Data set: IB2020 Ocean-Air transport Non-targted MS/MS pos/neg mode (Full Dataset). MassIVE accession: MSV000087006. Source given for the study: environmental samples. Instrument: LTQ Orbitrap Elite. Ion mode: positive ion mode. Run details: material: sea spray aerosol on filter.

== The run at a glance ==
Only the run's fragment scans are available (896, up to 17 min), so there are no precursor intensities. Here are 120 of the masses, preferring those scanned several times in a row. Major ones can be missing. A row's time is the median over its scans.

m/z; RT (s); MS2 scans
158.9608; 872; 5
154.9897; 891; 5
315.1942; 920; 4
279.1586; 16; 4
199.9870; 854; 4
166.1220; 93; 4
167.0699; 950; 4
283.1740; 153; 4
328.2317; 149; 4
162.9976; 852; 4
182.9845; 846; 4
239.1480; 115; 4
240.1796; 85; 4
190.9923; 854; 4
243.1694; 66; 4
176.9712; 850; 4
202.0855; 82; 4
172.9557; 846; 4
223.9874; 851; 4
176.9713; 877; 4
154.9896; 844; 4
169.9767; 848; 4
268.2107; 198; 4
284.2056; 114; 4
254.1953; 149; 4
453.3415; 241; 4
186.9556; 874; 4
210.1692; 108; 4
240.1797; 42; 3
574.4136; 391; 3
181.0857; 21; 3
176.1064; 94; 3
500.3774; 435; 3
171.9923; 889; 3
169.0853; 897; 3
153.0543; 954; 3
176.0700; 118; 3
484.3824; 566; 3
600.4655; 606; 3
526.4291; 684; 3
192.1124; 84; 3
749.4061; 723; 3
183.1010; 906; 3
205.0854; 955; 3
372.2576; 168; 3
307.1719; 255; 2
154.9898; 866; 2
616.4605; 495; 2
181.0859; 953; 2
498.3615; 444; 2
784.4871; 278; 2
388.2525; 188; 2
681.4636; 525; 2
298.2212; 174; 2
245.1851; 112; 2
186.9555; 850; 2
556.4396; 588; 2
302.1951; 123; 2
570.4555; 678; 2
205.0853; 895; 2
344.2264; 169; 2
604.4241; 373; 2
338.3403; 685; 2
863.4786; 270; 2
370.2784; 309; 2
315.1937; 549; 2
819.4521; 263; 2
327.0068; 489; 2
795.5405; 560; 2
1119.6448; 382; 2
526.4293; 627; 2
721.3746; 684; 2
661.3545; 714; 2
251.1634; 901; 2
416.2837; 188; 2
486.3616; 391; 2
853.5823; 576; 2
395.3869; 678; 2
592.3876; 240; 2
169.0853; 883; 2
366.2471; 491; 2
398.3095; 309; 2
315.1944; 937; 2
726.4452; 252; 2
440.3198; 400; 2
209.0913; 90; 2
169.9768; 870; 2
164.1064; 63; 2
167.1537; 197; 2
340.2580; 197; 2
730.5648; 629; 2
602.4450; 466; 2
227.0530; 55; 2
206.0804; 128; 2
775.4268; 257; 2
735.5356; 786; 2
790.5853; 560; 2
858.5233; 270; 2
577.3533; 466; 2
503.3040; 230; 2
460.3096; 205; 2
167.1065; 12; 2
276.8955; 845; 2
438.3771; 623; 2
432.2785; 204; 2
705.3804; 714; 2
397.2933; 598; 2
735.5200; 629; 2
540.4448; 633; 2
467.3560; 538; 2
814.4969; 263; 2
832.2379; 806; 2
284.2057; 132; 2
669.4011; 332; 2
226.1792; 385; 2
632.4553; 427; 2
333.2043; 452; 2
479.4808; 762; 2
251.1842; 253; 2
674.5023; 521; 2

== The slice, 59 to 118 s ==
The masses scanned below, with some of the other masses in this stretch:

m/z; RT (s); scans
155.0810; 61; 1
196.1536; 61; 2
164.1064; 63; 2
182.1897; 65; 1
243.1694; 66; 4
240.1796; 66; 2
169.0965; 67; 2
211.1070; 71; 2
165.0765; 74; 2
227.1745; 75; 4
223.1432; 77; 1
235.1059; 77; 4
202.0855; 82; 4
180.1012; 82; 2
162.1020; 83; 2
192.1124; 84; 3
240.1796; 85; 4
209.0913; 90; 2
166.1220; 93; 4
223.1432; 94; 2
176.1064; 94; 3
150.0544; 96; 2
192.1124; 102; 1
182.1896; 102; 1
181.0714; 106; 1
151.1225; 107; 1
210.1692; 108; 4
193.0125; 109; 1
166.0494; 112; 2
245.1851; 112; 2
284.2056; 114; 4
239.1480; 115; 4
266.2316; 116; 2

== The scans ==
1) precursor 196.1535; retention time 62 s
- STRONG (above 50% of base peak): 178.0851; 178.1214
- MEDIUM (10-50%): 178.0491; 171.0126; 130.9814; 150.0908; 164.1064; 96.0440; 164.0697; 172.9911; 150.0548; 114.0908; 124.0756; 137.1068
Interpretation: By mass alone: 137.1068 C8H13N2+.

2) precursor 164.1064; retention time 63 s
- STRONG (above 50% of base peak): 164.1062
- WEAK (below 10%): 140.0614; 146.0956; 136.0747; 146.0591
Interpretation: Mass differences fit H2O to 146.0956, C2H4 to 136.0747. Fragments: 146.0956 C10H12N+, 136.0747 C8H10NO+. C10H14NO+; most likely C10H13NO as [M+H]+. No structure assigned.

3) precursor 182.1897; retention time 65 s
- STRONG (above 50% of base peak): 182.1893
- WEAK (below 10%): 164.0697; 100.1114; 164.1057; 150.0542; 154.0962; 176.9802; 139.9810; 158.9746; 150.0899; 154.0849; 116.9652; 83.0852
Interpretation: Assigned product ions: 100.1114 C6H14N+, 83.0852 C6H11+. Composition C12H24N+; not identified further.

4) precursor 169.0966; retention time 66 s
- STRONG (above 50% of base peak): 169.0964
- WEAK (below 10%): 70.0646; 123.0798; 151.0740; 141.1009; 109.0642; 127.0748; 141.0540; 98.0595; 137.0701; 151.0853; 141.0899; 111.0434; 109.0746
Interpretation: Mass differences fit H2O to 151.0853, CO to 141.1009, CH4O to 137.0701, C2H4O2 to 109.0746. Fragments: 141.1009 C7H13N2O+, 127.0748 C7H11O2+, 109.0642 C7H9O+, 70.0646 C4H8N+. C8H13N2O2+; most likely C8H12N2O2 as [M+H]+. No structure assigned.
Ranked candidates for C8H12N2O2 [M+H]+:
Cyclo(-Ala-Pro), CC1N=C(O)C2CCCN2C1=O (0.47)
not listed (0.53)

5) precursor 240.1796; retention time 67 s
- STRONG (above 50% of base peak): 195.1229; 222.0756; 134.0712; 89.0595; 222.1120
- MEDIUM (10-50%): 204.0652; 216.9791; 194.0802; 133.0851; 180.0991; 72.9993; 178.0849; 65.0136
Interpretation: Mass differences fit C2H7N to 195.1229. Ion formula probably C10H26NO5+.

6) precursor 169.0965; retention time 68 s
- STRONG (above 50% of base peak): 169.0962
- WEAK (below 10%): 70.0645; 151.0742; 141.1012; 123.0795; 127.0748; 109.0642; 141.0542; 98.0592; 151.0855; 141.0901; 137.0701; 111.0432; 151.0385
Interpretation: Mass differences fit H2O to 151.0855, CO to 141.1012, CH4O to 137.0701. Fragments: 141.1012 C7H13N2O+, 70.0645 C4H8N+. C8H13N2O2+; most likely C8H12N2O2 as [M+H]+. No structure assigned.
Ranked candidates for C8H12N2O2 [M+H]+:
Cyclo(-Ala-Pro), CC1N=C(O)C2CCCN2C1=O (0.47)
not listed (0.53)

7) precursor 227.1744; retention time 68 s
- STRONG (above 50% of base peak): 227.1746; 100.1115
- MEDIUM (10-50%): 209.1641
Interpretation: Mass differences fit H2O to 209.1641. Assigned product ions: 209.1641 C12H21N2O+, 100.1115 C6H14N+. Tentatively 1,8-diazacyclotetradecane-2,7-dione, O=C1CCCCC(=O)NCCCCCCN1 (C12H22N2O2, [M+H]+).
Ranked candidates for C12H22N2O2 [M+H]+:
1,8-diazacyclotetradecane-2,7-dione, O=C1CCCCC(=O)NCCCCCCN1 (0.63)
not listed (0.37)

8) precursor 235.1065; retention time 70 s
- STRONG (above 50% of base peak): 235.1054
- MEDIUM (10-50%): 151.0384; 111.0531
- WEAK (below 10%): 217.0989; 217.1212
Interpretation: C12H15N2O3+; most likely C12H14N2O3 as [M+H]+. No structure assigned. This scan alone may not settle the call.

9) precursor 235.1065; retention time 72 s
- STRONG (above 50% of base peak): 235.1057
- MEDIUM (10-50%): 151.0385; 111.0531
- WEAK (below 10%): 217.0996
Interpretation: C12H15N2O3+; most likely C12H14N2O3 as [M+H]+. No structure assigned. This scan alone may not settle the call.

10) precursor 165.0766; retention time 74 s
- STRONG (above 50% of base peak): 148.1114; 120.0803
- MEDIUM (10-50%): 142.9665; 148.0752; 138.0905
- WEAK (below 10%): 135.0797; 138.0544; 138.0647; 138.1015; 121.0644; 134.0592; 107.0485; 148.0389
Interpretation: By mass alone: 138.0544 C7H8NO2+, 135.0797 C9H11O+, 120.0803 C8H10N+. Often a marker: 120.0803 (phenylalanine immonium); isomers are possible.

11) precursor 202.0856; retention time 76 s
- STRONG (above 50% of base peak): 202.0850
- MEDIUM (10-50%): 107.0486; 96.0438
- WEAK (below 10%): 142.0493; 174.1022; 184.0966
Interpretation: Ion formula probably C12H12NO2+. May be an in-source fragment.

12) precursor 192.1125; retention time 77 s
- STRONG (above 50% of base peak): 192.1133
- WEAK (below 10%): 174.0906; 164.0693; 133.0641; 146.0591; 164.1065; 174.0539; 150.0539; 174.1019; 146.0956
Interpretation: Mass differences fit H2O to 174.1019. Ion formula probably C10H14N3O+. Another ion of the same compound would help confirm this.

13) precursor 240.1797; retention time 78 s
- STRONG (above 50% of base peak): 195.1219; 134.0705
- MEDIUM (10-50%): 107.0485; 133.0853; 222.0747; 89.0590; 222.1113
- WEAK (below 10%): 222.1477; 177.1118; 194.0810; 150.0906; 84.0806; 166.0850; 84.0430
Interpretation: Mass differences fit C2H7N to 195.1219. C10H26NO5+; most likely C10H22O5 as [M+NH4]+. No structure assigned. This scan alone may not settle the call.
Ranked candidates for C10H22O5 [M+NH4]+:
3,6,9,12-Tetraoxatetradecan-1-ol, CCOCCOCCOCCOCCO (0.39)
not listed (0.61)

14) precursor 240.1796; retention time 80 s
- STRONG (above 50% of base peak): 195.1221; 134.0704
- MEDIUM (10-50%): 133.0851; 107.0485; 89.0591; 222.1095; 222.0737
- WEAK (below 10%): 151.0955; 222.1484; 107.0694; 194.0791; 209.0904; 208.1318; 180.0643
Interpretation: Mass differences fit C2H7N to 195.1221. C10H26NO5+; most likely C10H22O5 as [M+NH4]+. No structure assigned. This scan alone may not settle the call.
Ranked candidates for C10H22O5 [M+NH4]+:
3,6,9,12-Tetraoxatetradecan-1-ol, CCOCCOCCOCCOCCO (0.39)
not listed (0.61)

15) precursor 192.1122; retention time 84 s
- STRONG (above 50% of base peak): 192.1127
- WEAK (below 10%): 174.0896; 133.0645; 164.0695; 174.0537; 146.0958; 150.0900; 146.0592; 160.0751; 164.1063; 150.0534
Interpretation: Composition C10H14N3O+; not identified further. Another ion of the same compound would help confirm this.

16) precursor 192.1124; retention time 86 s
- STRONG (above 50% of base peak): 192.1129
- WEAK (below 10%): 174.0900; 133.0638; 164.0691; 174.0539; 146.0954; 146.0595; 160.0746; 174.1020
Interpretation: Mass differences fit H2O to 174.1020. Composition C10H14N3O+; not identified further. Another ion of the same compound would help confirm this.

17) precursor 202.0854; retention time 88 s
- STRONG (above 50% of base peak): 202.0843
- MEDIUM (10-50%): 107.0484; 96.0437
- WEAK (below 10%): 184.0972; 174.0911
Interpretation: Assigned ions: 107.0484 C7H7O+, 96.0437 C5H6NO+. Ion formula probably C12H12NO2+.
Ranked candidates for C12H11NO2 [M+H]+:
1-[(4-hydroxyphenyl)methyl]pyrrole-2-carbaldehyde, O=Cc1cccn1Cc1ccc(O)cc1 (0.10)
4-(pyridin-3-yloxymethyl)phenol, Oc1ccc(COc2cccnc2)cc1 (0.10)
1-[(4-hydroxyphenyl)methyl]pyridin-4-one, O=c1ccn(Cc2ccc(O)cc2)cc1 (0.03)
not listed (0.77)

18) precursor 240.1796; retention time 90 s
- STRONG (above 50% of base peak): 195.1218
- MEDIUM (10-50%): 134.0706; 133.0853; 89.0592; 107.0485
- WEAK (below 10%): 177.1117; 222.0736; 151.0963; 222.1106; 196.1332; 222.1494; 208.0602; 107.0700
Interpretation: Mass differences fit C2H7N to 195.1218. C10H26NO5+; most likely C10H22O5 as [M+NH4]+. No structure assigned. This scan alone may not settle the call.
Ranked candidates for C10H22O5 [M+NH4]+:
3,6,9,12-Tetraoxatetradecan-1-ol, CCOCCOCCOCCOCCO (0.39)
not listed (0.61)

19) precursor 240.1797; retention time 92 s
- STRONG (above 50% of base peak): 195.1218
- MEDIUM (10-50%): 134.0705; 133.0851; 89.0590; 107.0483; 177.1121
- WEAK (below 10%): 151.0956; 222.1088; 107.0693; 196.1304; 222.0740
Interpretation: Mass differences fit C2H7N to 195.1218. C10H26NO5+; most likely C10H22O5 as [M+NH4]+. No structure assigned. This scan alone may not settle the call.
Ranked candidates for C10H22O5 [M+NH4]+:
3,6,9,12-Tetraoxatetradecan-1-ol, CCOCCOCCOCCOCCO (0.39)
not listed (0.61)

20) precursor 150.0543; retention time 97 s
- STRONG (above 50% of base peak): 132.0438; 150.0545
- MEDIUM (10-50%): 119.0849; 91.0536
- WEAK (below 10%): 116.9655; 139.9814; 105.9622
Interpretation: Mass differences fit H2O to 132.0438. Tentative formulas, best first: C8H8NO2+ 0.94. Under C8H8NO2+: fragment formulas: 132.0438 C8H6NO+, 91.0536 C7H7+.

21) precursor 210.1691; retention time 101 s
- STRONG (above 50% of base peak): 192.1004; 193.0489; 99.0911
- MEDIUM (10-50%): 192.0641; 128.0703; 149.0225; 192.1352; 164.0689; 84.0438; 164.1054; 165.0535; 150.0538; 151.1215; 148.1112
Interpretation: By mass alone: 99.0911 C5H11N2+.

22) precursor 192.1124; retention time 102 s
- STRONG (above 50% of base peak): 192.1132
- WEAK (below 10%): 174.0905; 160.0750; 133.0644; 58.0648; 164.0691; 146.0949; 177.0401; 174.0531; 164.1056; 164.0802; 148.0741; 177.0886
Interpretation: Mass differences fit C2H4 to 164.0802. By mass alone: 58.0648 C3H8N+.

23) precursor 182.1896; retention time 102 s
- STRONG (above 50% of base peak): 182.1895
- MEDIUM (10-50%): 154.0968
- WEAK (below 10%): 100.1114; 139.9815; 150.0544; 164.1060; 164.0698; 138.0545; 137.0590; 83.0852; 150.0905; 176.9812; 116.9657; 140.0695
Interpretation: Fragment formulas: 100.1114 C6H14N+, 83.0852 C6H11+. Ion formula probably C12H24N+.

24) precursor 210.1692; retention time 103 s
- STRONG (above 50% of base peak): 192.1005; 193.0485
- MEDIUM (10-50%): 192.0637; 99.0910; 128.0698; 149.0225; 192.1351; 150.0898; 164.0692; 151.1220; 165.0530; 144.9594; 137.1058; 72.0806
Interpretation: Ion formula probably C9H24NO4+. Another ion of the same compound would help confirm this.

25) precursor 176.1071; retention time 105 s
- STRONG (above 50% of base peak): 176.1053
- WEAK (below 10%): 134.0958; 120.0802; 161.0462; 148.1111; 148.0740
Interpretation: Mass differences fit CO to 148.1111, C2H2O to 134.0958. By mass alone: 148.1111 C10H14N+, 134.0958 C9H12N+, 120.0802 C8H10N+. Often a marker: 120.0802 (phenylalanine immonium); isomers are possible.

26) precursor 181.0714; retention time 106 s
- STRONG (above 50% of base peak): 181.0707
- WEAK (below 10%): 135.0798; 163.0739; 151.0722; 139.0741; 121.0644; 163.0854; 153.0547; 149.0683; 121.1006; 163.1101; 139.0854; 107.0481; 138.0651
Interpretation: Mass differences fit HNCO to 138.0651. Composition C7H9N4O2+; not identified further. This scan alone may not settle the call.

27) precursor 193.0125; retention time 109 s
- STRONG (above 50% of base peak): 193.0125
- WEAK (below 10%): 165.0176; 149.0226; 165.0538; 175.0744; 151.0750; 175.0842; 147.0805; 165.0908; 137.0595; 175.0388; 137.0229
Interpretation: Mass differences fit CO to 165.0176, CO2 to 149.0226. C9H5O5+; most likely C9H4O5 as [M+H]+. No structure assigned. This scan alone may not settle the call.
Ranked candidates:
Trimellitic anhydride, O=C(O)c1ccc2c(c1)C(=O)OC2=O as [M+H]+ (0.30)
3H-furo[3,4-f][1,2]benzodioxole-5,7-dione, O=C1OC(=O)c2cc3c(cc21)COO3 as [M+H]+ (0.04)
Trimesic acid, O=C(O)c1cc(C(=O)O)cc(C(=O)O)c1 as [M+H-H2O]+ (0.03)
1,2,4-Benzenetricarboxylic acid, O=C(O)c1ccc(C(=O)O)c(C(=O)O)c1 as [M+H-H2O]+ (0.03)
not listed (0.60)

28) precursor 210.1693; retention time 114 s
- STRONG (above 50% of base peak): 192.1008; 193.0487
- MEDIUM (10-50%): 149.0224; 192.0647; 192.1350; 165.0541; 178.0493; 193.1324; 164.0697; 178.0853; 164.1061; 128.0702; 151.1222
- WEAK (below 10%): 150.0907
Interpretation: By mass alone: 151.1222 C9H15N2+.

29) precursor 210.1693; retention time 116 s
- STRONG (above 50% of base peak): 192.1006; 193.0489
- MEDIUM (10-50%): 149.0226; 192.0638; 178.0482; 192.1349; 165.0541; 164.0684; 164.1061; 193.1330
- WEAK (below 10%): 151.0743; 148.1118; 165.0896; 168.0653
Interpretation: No confident match or formula.

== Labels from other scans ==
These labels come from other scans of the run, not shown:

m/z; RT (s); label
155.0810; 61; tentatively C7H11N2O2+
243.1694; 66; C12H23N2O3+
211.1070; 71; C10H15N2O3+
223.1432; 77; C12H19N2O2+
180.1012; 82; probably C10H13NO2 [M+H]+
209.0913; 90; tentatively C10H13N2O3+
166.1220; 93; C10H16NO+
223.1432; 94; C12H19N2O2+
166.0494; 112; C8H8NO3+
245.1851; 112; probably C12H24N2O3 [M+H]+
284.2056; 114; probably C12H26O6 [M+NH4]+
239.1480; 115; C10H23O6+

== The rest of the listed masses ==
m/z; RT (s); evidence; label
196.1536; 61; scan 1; not assigned
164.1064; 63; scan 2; probably C10H13NO [M+H]+
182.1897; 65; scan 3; probably C12H24N+
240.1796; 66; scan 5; tentatively C10H26NO5+
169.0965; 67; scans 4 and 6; probably C8H12N2O2 [M+H]+
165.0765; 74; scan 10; not assigned
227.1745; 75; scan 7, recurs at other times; tentatively 1,8-diazacyclotetradecane-2,7-dione, C12H22N2O2 [M+H]+, usually a lab contaminant (perhaps background, or a peak's tail)
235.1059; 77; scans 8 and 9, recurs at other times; probably C12H14N2O3 [M+H]+ (perhaps background, or a peak's tail)
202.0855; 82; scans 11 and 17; tentatively C12H12NO2+
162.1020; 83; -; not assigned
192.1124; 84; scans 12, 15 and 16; tentatively C10H14N3O+
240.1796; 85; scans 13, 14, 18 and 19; probably C10H22O5 [M+NH4]+
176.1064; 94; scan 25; not assigned
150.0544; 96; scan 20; not assigned
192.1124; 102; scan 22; not assigned
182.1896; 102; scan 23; tentatively C12H24N+
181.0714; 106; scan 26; probably C7H9N4O2+
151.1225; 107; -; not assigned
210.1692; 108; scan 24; tentatively C9H24NO4+
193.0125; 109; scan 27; probably C9H4O5 [M+H]+
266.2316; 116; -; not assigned